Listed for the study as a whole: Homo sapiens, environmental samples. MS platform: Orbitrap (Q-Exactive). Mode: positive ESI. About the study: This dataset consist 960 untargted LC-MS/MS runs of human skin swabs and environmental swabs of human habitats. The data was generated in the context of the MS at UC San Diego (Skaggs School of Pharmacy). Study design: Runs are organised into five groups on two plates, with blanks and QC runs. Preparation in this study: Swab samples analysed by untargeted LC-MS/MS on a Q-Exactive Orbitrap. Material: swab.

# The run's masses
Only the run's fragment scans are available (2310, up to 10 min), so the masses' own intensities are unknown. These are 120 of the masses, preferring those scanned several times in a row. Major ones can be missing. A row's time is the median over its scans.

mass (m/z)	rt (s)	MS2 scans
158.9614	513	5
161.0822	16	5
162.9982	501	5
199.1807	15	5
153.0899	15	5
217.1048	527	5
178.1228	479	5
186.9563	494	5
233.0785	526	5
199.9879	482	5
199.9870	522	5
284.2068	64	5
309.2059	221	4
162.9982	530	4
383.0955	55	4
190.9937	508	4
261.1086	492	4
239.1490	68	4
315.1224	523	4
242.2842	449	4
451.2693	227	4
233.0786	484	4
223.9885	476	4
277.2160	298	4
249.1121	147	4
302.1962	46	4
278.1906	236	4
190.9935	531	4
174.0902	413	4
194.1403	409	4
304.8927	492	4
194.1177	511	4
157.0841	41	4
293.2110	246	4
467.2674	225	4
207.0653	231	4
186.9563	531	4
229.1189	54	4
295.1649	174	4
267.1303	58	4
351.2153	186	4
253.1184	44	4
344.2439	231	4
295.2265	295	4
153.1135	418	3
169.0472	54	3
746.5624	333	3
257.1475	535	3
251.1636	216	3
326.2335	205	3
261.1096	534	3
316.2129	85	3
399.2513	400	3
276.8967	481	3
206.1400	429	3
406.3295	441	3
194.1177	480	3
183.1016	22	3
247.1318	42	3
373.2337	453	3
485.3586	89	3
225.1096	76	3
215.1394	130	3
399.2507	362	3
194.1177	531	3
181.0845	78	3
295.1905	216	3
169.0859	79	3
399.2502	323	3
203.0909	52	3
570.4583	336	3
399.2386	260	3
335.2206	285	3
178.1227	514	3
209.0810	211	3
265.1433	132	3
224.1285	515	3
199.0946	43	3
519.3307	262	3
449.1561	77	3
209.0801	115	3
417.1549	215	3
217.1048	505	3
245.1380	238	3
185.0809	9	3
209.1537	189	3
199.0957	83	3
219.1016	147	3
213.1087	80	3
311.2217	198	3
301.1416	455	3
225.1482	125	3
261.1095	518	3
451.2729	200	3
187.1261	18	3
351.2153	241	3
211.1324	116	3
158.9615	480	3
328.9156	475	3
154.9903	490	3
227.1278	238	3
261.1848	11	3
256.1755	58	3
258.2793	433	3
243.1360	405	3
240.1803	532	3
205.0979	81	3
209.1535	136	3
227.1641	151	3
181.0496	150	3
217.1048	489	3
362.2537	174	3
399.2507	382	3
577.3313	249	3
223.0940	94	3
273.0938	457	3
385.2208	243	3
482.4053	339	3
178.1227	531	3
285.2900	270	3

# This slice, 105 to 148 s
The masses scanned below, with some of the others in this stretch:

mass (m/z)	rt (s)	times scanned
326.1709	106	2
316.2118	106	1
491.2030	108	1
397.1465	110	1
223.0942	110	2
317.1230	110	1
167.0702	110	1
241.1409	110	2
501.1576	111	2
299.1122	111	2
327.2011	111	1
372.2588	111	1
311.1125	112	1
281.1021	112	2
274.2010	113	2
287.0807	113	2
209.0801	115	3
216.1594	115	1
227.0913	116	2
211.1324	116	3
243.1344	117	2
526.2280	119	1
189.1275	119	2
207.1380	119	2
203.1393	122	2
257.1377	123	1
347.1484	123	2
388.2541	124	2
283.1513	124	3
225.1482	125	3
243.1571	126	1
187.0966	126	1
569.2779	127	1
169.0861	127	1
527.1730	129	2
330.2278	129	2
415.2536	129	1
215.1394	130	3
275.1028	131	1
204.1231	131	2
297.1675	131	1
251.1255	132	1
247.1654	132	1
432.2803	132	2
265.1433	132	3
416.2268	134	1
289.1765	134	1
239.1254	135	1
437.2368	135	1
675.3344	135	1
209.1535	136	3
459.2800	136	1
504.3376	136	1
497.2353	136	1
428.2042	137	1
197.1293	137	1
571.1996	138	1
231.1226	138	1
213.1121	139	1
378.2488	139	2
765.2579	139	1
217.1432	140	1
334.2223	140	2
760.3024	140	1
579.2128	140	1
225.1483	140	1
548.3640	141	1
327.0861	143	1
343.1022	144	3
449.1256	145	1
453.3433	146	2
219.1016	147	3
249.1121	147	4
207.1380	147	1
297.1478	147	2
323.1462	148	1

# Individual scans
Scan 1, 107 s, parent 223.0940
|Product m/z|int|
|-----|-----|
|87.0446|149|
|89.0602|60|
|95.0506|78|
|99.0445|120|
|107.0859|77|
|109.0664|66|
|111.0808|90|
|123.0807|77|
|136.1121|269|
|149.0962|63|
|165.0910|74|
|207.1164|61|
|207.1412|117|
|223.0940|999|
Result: Best ion formula, uncertain: C10H16NaO4+.
Peak formulas, by exact mass:
- 87.0446 C4H7O2+
- 89.0602 C4H9O2+
- 99.0445 C5H7O2+
- 107.0859 C8H11+
- 111.0808 C7H11O+
- 149.0962 C10H13O+
- 165.0910 C10H13O2+
- 223.0940 C10H16NaO4+ (precursor)

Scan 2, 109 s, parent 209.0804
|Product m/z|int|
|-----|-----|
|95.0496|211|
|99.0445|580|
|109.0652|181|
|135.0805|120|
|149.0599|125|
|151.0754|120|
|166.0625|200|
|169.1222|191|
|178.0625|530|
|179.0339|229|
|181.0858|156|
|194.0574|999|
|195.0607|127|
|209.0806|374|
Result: C11H13O4+; most likely C11H12O4 as [M+H]+. No structure assigned.
Structure candidates for C11H12O4 [M+H]+, most likely first:
- 4,6,7-trimethoxy-1-benzofuran, COc1cc(OC)c2ccoc2c1OC 0.21
- 4,5,7-trimethoxy-2-benzofuran, COc1cc(OC)c2cocc2c1OC 0.04
- 4,5,6-trimethoxy-1-benzofuran, COc1cc2occc2c(OC)c1OC 0.04
- none of these 0.71
Peak formulas, by exact mass:
- 95.0496 C6H7O+
- 99.0445 C5H7O2+
- 109.0652 C7H9O+
- 135.0805 C9H11O+ loss of C2H2O3
- 149.0599 C9H9O2+ loss of C2H4O2
- 151.0754 C9H11O2+ loss of C2H2O2
- 166.0625 C9H10O3+•
- 178.0625 C10H10O3+•
- 179.0339 C9H7O4+ loss of C2H6
- 181.0858 C10H13O3+ loss of CO
- 194.0574 C10H10O4+•
- 209.0806 C11H13O4+ (precursor)

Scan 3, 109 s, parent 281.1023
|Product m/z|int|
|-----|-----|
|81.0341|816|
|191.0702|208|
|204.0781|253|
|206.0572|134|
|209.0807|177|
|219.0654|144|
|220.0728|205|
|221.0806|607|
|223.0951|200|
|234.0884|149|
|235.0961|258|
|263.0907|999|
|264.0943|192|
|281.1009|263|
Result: The ion is C14H17O6+.
Peak formulas, by exact mass:
- 81.0341 C5H5O+
- 191.0702 C11H11O3+ loss of C3H6O3
- 204.0781 C12H12O3+•
- 206.0572 C11H10O4+•
- 209.0807 C11H13O4+ loss of C3H4O2
- 219.0654 C12H11O4+ loss of C2H6O2
- 220.0728 C12H12O4+•
- 221.0806 C12H13O4+ loss of C2H4O2
- 234.0884 C13H14O4+•
- 235.0961 C13H15O4+ loss of CH2O2
- 281.1009 C14H17O6+ (precursor)

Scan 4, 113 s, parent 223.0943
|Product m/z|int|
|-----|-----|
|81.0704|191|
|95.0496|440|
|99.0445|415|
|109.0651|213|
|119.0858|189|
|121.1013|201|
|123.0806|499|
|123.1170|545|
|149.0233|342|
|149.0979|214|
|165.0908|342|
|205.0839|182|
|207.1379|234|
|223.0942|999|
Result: C10H16NaO4+; most likely C10H16O4 as [M+Na]+. No structure assigned. This scan alone may not settle the call.
Peak formulas, by exact mass:
- 81.0704 C6H9+
- 95.0496 C6H7O+
- 99.0445 C5H7O2+
- 109.0651 C7H9O+
- 119.0858 C9H11+
- 121.1013 C9H13+
- 165.0908 C10H13O2+
- 205.0839 C10H14NaO3+ loss of H2O
- 223.0942 C10H16NaO4+ (precursor)

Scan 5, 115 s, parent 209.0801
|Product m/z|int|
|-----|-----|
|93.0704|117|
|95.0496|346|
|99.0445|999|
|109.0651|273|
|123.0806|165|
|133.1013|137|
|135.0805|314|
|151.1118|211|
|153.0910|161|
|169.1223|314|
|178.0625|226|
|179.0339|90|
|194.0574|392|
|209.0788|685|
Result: Neutral losses: C2H2O3 to 135.0805. By mass alone: 135.0805 C9H11O+, 133.1013 C10H13+, 109.0651 C7H9O+, 99.0445 C5H7O2+, 95.0496 C6H7O+, 93.0704 C7H9+. Candidate ion formulas, none certain: C11H13O4+, score 0.37.

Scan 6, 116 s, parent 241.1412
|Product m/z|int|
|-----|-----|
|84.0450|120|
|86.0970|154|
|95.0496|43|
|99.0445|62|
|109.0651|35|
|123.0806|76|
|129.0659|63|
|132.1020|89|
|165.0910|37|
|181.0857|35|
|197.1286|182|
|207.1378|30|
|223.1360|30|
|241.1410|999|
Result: By mass alone: 132.1020 C6H14NO2+, 86.0970 C5H12N+. Commonly read as 86.0970 (leucine or isoleucine immonium), though other structures fit.

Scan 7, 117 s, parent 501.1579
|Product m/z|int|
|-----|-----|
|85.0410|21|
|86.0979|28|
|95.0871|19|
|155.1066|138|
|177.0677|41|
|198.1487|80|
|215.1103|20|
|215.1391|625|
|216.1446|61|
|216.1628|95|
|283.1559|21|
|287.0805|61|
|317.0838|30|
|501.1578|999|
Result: The ion is C20H30NaO13+. This scan alone may not settle the call.

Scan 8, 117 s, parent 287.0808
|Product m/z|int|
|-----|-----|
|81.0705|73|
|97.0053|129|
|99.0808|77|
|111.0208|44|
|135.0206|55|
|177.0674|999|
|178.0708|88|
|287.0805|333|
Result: Likely CCC1(COP(C)(=O)OC)COP(C)(=O)OC1 (C9H20O6P2, [M+H]+).
Structure candidates for C9H20O6P2 [M+H]+, most likely first:
- CCC1(COP(C)(=O)OC)COP(C)(=O)OC1 0.78
- none of these 0.22
Peak formulas, by exact mass:
- 81.0705 C6H9+
- 97.0053 CH6O3P+
- 99.0808 C6H11O+
- 111.0208 C2H8O3P+
- 135.0206 C4H8O3P+
- 177.0674 C7H14O3P+ (piece *CC1(CC)COP(C)(=O)OC1)
- 287.0805 C9H21O6P2+ (precursor)

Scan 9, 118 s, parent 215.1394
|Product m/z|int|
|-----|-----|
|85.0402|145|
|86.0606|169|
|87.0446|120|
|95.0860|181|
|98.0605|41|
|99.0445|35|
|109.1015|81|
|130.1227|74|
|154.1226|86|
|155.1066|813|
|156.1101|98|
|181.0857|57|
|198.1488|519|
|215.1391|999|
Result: Tentatively Dethiobiotin, CC1NC(=O)NC1CCCCCC(=O)O or a related isomer (C10H18N2O3, [M+H]+).
Structure candidates for C10H18N2O3 [M+H]+, most likely first:
- Dethiobiotin, CC1NC(=O)NC1CCCCCC(=O)O 0.31
- none of these 0.69
Peak formulas, by exact mass:
- 85.0402 C3H5N2O+
- 86.0606 C4H8NO+
- 87.0446 C4H7O2+
- 95.0860 C7H11+
- 98.0605 C5H8NO+
- 99.0445 C5H7O2+
- 109.1015 C8H13+
- 130.1227 C7H16NO+ loss of C3H3NO2
- 154.1226 C9H16NO+ loss of CH3NO2
- 155.1066 C9H15O2+ loss of CH4N2O
- 215.1391 C10H19N2O3+ (precursor)

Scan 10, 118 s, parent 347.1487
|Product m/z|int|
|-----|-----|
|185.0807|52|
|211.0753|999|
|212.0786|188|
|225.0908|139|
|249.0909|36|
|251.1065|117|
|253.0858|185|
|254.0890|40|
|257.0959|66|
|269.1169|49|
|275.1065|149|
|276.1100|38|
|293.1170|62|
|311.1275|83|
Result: Tentatively Oc1ccc2cc1-c1cc(ccc1O)CC(O)C(O)CC(O)C(O)C2 or a related isomer (C19H22O6, [M+H]+).
Structure candidates for C19H22O6 [M+H]+, most likely first:
- Oc1ccc2cc1-c1cc(ccc1O)CC(O)C(O)CC(O)C(O)C2 0.35
- Oc1ccc2cc1-c1cc(ccc1O)CC(O)C(O)C(O)CC(O)C2 0.11
- none of these 0.54
Peak formulas, by exact mass:
- 185.0807 C9H13O4+
- 211.0753 C14H11O2+
- 225.0908 C15H13O2+
- 251.1065 C17H15O2+
- 253.0858 C16H13O3+
- 257.0959 C19H13O+
- 269.1169 C17H17O3+ loss of C2H6O3
- 275.1065 C19H15O2+
- 293.1170 C19H17O3+ loss of 3 H2O
- 311.1275 C19H19O4+ loss of 2 H2O

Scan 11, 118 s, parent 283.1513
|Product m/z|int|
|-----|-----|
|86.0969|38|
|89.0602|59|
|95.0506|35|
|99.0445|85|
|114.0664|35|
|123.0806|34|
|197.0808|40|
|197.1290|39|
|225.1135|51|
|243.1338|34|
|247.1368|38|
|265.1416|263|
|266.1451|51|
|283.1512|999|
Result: Neutral losses: H2O to 265.1416. By mass alone: 114.0664 C4H8N3O+, 99.0445 C5H7O2+, 89.0602 C4H9O2+, 86.0969 C5H12N+. Commonly read as 89.0602 (polyethylene glycol unit), though other structures fit. Candidate ion formulas, none certain: C11H19N6O3+, score 0.27.

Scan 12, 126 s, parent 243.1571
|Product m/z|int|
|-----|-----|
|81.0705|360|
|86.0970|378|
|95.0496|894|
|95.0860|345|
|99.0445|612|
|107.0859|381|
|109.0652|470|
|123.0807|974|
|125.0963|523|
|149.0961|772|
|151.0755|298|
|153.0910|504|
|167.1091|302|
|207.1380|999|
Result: By mass alone: 86.0970 C5H12N+. Commonly read as 86.0970 (leucine or isoleucine immonium), though other structures fit.

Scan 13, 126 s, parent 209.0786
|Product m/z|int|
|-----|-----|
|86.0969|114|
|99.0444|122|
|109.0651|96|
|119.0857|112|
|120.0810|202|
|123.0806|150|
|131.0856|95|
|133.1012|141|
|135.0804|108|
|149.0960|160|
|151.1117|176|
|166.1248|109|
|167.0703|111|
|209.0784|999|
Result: By mass alone: 109.0651 C7H9O+, 99.0444 C5H7O2+.

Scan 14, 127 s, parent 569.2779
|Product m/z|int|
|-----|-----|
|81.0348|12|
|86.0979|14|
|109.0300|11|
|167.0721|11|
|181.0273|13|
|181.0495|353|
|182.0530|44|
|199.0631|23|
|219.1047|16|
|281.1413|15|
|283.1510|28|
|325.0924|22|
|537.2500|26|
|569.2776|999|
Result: Best ion formula, uncertain: C23H46NaO14+. This ion alone may not settle the call.
Peak formulas, by exact mass:
- 181.0495 C9H9O4+
- 283.1510 C13H24NaO5+
- 569.2776 C23H46NaO14+ (precursor)

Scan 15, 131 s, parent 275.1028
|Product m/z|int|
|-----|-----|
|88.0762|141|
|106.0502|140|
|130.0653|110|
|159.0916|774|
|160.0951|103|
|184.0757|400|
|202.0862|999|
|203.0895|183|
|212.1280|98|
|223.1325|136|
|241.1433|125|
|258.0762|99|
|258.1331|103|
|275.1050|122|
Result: Candidate ion formulas, none certain: C14H15N2O4+, score 0.97. Top candidate: [M+H]+ of C14H14N2O4. If C14H15N2O4+: fragments: 258.0762 C14H12NO4+, 202.0862 C12H12NO2+, 184.0757 C12H10NO+, 159.0916 C10H11N2+, 130.0653 C9H8N+, 106.0502 C3H8NO3+, 88.0762 C4H10NO+.

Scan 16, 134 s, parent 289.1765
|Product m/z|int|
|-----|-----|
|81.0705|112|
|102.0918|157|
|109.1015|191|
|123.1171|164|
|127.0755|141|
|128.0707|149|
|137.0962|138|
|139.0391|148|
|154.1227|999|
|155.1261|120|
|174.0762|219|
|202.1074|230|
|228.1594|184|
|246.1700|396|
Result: C13H25N2O5+; most likely C13H24N2O5 as [M+H]+. No structure assigned.
Peak formulas, by exact mass:
- 81.0705 C6H9+
- 102.0918 C5H12NO+
- 109.1015 C8H13+
- 123.1171 C9H15+
- 127.0755 C7H11O2+
- 128.0707 C6H10NO2+
- 137.0962 C9H13O+
- 139.0391 C7H7O3+
- 154.1227 C9H16NO+
- 174.0762 C7H12NO4+
- 202.1074 C9H16NO4+ loss of C4H9NO
- 228.1594 C12H22NO3+ loss of CH3NO2
- 246.1700 C12H24NO4+ loss of HNCO

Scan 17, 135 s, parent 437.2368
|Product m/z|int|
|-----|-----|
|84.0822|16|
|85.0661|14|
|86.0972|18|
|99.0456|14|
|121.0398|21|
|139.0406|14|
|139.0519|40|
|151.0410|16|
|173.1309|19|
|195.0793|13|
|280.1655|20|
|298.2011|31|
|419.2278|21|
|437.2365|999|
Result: Neutral losses: H2O to 419.2278. By mass alone: 86.0972 C5H12N+. Commonly read as 86.0972 (leucine or isoleucine immonium), though other structures fit.

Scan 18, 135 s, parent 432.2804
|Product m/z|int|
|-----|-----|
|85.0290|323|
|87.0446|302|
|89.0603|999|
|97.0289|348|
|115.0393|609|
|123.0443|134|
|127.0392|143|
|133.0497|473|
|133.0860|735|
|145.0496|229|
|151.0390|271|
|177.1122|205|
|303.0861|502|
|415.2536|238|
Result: [M+NH4]+ of C18H38O10; best candidate, uncertain: Nonaethylene glycol, OCCOCCOCCOCCOCCOCCOCCOCCOCCO.
Structure candidates for C18H38O10 [M+NH4]+, most likely first:
- Nonaethylene glycol, OCCOCCOCCOCCOCCOCCOCCOCCOCCO 0.69
- none of these 0.31
Peak formulas, by exact mass:
- 85.0290 C4H5O2+
- 87.0446 C4H7O2+
- 89.0603 C4H9O2+
- 97.0289 C5H5O2+
- 115.0393 C5H7O3+
- 123.0443 C7H7O2+
- 127.0392 C6H7O3+
- 133.0497 C5H9O4+
- 133.0860 C6H13O3+
- 145.0496 C6H9O4+
- 151.0390 C8H7O3+
- 177.1122 C8H17O4+
- 415.2536 C18H39O10+ loss of NH3

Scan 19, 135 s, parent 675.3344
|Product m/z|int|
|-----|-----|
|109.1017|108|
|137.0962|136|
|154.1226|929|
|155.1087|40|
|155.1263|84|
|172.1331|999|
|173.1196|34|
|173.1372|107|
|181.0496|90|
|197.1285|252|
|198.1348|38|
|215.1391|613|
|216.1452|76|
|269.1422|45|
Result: By mass alone: 137.0962 C9H13O+, 109.1017 C8H13+.

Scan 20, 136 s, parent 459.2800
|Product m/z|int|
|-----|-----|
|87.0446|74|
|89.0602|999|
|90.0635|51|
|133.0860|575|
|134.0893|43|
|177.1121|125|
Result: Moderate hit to decaethylene glycol, OCCOCCOCCOCCOCCOCCOCCOCCOCCOCCO; C20H42O11 as [M+H]+. The formula is firmer than the structure.
Peak formulas, by exact mass:
- 87.0446 C4H7O2+
- 89.0602 C4H9O2+
- 133.0860 C6H13O3+
- 177.1121 C8H17O4+

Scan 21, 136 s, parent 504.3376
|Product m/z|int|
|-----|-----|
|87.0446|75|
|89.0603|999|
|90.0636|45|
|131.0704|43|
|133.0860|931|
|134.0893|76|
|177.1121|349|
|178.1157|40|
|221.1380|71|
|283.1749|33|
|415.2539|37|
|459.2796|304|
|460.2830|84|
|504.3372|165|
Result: [M+NH4]+ of C22H46O11; best candidate, uncertain: CCOCCOCCOCCOCCOCCOCCOCCOCCOCCOCCO.
Structure candidates for C22H46O11 [M+NH4]+, most likely first:
- CCOCCOCCOCCOCCOCCOCCOCCOCCOCCOCCO 0.64
- OCCOCCOCCOCCOCCCCOCCOCCOCCOCCOCCO 0.03
- none of these 0.33
Peak formulas, by exact mass:
- 87.0446 C4H7O2+
- 89.0603 C4H9O2+
- 131.0704 C6H11O3+
- 133.0860 C6H13O3+
- 177.1121 C8H17O4+
- 221.1380 C10H21O5+
- 459.2796 C20H43O11+ loss of C2H7N
- 504.3372 C22H50NO11+ (precursor)

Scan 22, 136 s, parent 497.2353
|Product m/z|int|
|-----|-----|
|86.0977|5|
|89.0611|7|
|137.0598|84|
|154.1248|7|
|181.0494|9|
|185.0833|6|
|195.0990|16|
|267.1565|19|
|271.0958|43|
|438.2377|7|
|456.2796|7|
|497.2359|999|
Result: Elutes with scan 20, and together they fit one molecule, C20H42O11, as [M+H]+ there and [M+K]+ here. [M+K]+ of C20H42O11; best candidate, uncertain: decaethylene glycol, OCCOCCOCCOCCOCCOCCOCCOCCOCCOCCO. This ion alone may not settle the call.
Peak formulas, by exact mass:
- 137.0598 C8H9O2+
- 181.0494 C9H9O4+
- 271.0958 C11H20KO5+
- 497.2359 C20H42KO11+ (precursor)

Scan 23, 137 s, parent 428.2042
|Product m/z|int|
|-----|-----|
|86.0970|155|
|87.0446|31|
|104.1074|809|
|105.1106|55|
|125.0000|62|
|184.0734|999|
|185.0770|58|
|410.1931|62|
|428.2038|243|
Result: Probably LPC 9:1;O2, C17H34NO9P, as [M+H]+.
Peak formulas, by exact mass:
- 86.0970 C5H12N+
- 104.1074 C5H14NO+
- 125.0000 C2H6O4P+
- 184.0734 C5H15NO4P+
- 410.1931 C17H33NO8P+ loss of H2O
- 428.2038 C17H35NO9P+ (precursor)

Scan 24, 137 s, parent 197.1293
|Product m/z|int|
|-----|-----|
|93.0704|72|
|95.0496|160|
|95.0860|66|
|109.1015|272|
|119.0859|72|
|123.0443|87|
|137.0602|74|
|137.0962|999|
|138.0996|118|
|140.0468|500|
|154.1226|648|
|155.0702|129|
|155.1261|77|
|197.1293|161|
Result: C10H17N2O2+; most likely C10H16N2O2 as [M+H]+. No structure assigned.
Peak formulas, by exact mass:
- 93.0704 C7H9+
- 95.0496 C6H7O+
- 95.0860 C7H11+
- 109.1015 C8H13+ loss of C2H4N2O2
- 119.0859 C9H11+ loss of CH6N2O2
- 123.0443 C7H7O2+ loss of C3H10N2
- 137.0602 C8H9O2+ loss of C2H8N2
- 137.0962 C9H13O+ loss of CH4N2O
- 154.1226 C9H16NO+ loss of HNCO
- 197.1293 C10H17N2O2+ (precursor)

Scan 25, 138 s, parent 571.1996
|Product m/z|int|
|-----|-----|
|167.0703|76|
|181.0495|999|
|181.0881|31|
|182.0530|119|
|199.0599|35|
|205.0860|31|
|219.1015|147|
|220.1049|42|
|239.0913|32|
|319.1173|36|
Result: C26H35O14+; most likely C26H34O14 as [M+H]+. No structure assigned.
Peak formulas, by exact mass:
- 167.0703 C9H11O3+
- 181.0495 C9H9O4+
- 219.1015 C13H15O3+

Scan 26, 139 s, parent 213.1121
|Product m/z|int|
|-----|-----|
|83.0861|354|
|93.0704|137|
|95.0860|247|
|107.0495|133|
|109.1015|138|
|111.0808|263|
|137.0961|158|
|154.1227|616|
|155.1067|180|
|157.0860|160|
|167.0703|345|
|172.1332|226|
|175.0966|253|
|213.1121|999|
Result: The ion is C11H17O4+.
Structure candidates for C11H16O4 [M+H]+, most likely first:
- 8-oxo-8-prop-2-ynoxyoctanoic acid, C#CCOC(=O)CCCCCCC(=O)O 0.20
- none of these 0.80
Peak formulas, by exact mass:
- 83.0861 C6H11+
- 93.0704 C7H9+
- 95.0860 C7H11+
- 107.0495 C7H7O+
- 109.1015 C8H13+
- 111.0808 C7H11O+
- 137.0961 C9H13O+ loss of C2H4O3
- 155.1067 C9H15O2+ loss of C2H2O2
- 157.0860 C8H13O3+ loss of C3H4O
- 167.0703 C9H11O3+ loss of C2H6O
- 175.0966 C8H15O4+ loss of C3H2
- 213.1121 C11H17O4+ (precursor)

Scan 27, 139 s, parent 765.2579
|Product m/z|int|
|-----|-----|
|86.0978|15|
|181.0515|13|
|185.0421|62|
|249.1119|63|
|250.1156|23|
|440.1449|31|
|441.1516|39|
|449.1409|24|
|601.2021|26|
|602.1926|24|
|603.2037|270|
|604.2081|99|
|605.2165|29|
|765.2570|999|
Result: [M+Na]+ of C34H46O18; probably Eleutheroside E, COc1cc(C2OCC3C(c4cc(OC)c(OC5OC(CO)C(O)C(O)C5O)c(OC)c4)OCC23)cc(OC)c1OC1OC(CO)C(O)C(O)C1O or a near isomer.
Peak formulas, by exact mass:
- 185.0421 C6H10NaO5+
- 249.1119 C14H17O4+
- 440.1449 C22H25NaO8+•
- 441.1516 C22H26NaO8+
- 449.1409 C20H26NaO10+
- 603.2037 C28H36NaO13+
- 765.2570 C34H46NaO18+ (precursor)

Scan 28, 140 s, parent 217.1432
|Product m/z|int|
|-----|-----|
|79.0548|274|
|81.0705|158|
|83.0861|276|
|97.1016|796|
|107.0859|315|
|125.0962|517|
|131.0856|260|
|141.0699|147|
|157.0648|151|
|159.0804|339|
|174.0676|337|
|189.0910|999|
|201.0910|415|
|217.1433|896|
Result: C11H21O4+; most likely C11H20O4 as [M+H]+. No structure assigned.

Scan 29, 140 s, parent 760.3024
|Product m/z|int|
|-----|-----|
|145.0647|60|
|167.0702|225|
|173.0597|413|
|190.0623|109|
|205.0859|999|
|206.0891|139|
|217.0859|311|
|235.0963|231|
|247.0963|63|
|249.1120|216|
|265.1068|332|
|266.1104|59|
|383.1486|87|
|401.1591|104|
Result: Comes out with scan 27, and together they fit one molecule, C34H46O18, as [M+Na]+ there and [M+NH4]+ here. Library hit: Eleutheroside E; C34H46O18; [M+NH4]+; COc1cc(C2OCC3C(c4cc(OC)c(OC5OC(CO)C(O)C(O)C5O)c(OC)c4)OCC23)cc(OC)c1OC1OC(CO)C(O)C(O)C1O. Regioisomers cannot be ruled out by MS2.
Peak formulas, by exact mass:
- 145.0647 C10H9O+
- 167.0702 C9H11O3+
- 173.0597 C11H9O2+
- 190.0623 C11H10O3+•
- 205.0859 C12H13O3+
- 217.0859 C13H13O3+
- 235.0963 C13H15O4+
- 247.0963 C14H15O4+
- 265.1068 C14H17O5+
- 383.1486 C22H23O6+
- 401.1591 C22H25O7+

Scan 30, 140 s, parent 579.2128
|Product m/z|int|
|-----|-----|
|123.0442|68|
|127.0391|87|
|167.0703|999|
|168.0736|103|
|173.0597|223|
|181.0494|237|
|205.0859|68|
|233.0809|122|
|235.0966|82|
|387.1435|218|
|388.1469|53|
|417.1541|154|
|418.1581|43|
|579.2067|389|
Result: By mass alone: 127.0391 C6H7O3+, 123.0442 C7H7O2+.

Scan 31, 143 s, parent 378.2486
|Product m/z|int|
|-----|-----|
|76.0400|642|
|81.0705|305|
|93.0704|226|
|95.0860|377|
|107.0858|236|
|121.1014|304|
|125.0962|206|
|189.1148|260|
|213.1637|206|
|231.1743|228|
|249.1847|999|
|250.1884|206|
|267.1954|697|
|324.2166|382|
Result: C18H36NO7+; most likely C18H35NO7 as [M+H]+. No structure assigned.
Peak formulas, by exact mass:
- 76.0400 C2H6NO2+
- 81.0705 C6H9+
- 93.0704 C7H9+
- 95.0860 C7H11+
- 107.0858 C8H11+
- 121.1014 C9H13+
- 189.1148 C12H15NO+•
- 213.1637 C16H21+
- 231.1743 C16H23O+
- 249.1847 C16H25O2+
- 267.1954 C16H27O3+
- 324.2166 C18H30NO4+ loss of 3 H2O

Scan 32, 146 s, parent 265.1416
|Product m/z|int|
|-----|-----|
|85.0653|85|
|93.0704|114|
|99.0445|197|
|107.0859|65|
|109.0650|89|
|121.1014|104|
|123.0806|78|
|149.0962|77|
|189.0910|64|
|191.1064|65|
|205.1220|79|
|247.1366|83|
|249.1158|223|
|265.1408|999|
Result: C13H22NaO4+; most likely C13H22O4 as [M+Na]+. No structure assigned. This ion alone may not settle the call.
Peak formulas, by exact mass:
- 85.0653 C5H9O+
- 93.0704 C7H9+
- 99.0445 C5H7O2+
- 107.0859 C8H11+
- 109.0650 C7H9O+
- 121.1014 C9H13+
- 149.0962 C10H13O+
- 191.1064 C12H15O2+
- 205.1220 C13H17O2+
- 265.1408 C13H22NaO4+ (precursor)

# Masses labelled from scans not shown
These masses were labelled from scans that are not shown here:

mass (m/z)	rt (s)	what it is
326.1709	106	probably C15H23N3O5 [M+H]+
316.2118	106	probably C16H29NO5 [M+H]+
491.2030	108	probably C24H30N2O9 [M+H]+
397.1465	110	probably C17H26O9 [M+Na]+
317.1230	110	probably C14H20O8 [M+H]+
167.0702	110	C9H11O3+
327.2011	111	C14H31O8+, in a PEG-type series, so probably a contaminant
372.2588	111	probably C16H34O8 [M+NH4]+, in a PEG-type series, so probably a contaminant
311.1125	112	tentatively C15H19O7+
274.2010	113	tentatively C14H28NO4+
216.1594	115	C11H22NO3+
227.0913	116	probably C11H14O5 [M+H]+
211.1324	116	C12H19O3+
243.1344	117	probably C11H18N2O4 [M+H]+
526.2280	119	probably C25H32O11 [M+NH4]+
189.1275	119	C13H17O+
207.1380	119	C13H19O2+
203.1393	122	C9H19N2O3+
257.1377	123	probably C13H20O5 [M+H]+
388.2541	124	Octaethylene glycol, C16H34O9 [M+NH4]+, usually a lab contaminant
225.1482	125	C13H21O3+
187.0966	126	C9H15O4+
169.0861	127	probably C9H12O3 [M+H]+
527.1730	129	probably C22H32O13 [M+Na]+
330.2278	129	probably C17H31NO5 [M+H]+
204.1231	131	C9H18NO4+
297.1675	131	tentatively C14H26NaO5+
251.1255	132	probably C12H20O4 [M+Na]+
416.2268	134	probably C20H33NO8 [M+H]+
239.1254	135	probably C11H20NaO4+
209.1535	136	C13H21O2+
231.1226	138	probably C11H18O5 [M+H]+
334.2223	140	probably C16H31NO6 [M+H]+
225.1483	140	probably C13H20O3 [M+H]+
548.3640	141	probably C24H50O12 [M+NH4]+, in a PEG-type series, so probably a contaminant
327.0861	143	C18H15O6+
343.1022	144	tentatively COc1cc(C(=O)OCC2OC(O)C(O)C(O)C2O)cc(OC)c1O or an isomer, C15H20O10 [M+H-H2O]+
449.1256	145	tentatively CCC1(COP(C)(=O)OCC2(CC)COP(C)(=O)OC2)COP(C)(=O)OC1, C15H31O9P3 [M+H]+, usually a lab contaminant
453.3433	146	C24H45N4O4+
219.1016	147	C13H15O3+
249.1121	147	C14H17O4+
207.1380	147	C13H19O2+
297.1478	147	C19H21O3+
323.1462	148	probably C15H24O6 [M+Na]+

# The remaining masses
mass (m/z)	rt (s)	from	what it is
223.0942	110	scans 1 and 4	probably C10H16O4 [M+Na]+
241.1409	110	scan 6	unassigned
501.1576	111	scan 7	probably C20H30NaO13+
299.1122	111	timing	probably [M+H-H2O]+ of the molecule that gives 317.1230 (C14H20O8)
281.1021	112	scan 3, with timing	probably [M+H-2H2O]+ of the molecule that gives 317.1230 (C14H20O8)
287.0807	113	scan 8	likely CCC1(COP(C)(=O)OC)COP(C)(=O)OC1, C9H20O6P2 [M+H]+, usually a lab contaminant
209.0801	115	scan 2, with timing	probably [M+H-H2O]+ of the molecule that gives 227.0913 (C11H14O5)
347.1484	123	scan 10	tentatively Oc1ccc2cc1-c1cc(ccc1O)CC(O)C(O)CC(O)C(O)C2 or an isomer, C19H22O6 [M+H]+
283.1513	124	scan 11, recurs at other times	unassigned (perhaps background, or a peak's tail)
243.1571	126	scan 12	unassigned
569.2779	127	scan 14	tentatively C23H46NaO14+
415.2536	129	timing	probably [M+H]+ of the molecule that gives 432.2803 (tentatively Nonaethylene glycol), usually a lab contaminant
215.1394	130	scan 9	tentatively Dethiobiotin or an isomer, C10H18N2O3 [M+H]+
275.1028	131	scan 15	unassigned
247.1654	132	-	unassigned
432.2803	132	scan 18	tentatively Nonaethylene glycol, C18H38O10 [M+NH4]+, usually a lab contaminant
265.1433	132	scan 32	probably C13H22O4 [M+Na]+
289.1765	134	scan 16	probably C13H24N2O5 [M+H]+
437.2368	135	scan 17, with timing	probably [M+Na]+ of the molecule that gives 432.2803 (tentatively Nonaethylene glycol), usually a lab contaminant
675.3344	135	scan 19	unassigned
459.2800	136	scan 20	tentatively decaethylene glycol or an isomer, C20H42O11 [M+H]+, usually a lab contaminant
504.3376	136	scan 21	tentatively CCOCCOCCOCCOCCOCCOCCOCCOCCOCCOCCO, C22H46O11 [M+NH4]+, usually a lab contaminant
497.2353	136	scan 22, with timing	probably [M+K]+ of the molecule that gives 459.2800 (tentatively decaethylene glycol or an isomer), usually a lab contaminant
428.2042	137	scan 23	likely LPC 9:1;O2, C17H34NO9P [M+H]+
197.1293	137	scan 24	probably C10H16N2O2 [M+H]+
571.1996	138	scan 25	probably C26H34O14 [M+H]+
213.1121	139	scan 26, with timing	probably [M+H-H2O]+ of the molecule that gives 231.1226 (C11H18O5)
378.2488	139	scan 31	probably C18H35NO7 [M+H]+
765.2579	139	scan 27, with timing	probably [M+Na]+ of the molecule that gives 760.3024 (putatively Eleutheroside E or an isomer)
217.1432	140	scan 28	probably C11H20O4 [M+H]+
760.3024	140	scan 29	putatively Eleutheroside E or an isomer, C34H46O18 [M+NH4]+
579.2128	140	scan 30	unassigned

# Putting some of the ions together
- At 110 s, 3 masses probably come from one molecule, C14H20O8: 317.1230 [M+H]+, 299.1122 [M+H-H2O]+ and 281.1021 [M+H-2H2O]+.
- At 116 s, 2 masses probably come from one molecule, C11H14O5: 227.0913 [M+H]+ and 209.0801 [M+H-H2O]+.
- At 132 s, 3 masses probably come from one molecule, tentatively Nonaethylene glycol (C18H38O10), usually a lab contaminant: 432.2803 [M+NH4]+, 415.2536 [M+H]+ and 437.2368 [M+Na]+.
- At 136 s, 2 masses probably come from one molecule, tentatively decaethylene glycol or an isomer (C20H42O11), usually a lab contaminant: 459.2800 [M+H]+ and 497.2353 [M+K]+.
- At 138 s, 2 masses probably come from one molecule, C11H18O5: 231.1226 [M+H]+ and 213.1121 [M+H-H2O]+.
- At 140 s, 2 masses probably come from one molecule, putatively Eleutheroside E or an isomer (C34H46O18): 760.3024 [M+NH4]+ and 765.2579 [M+Na]+.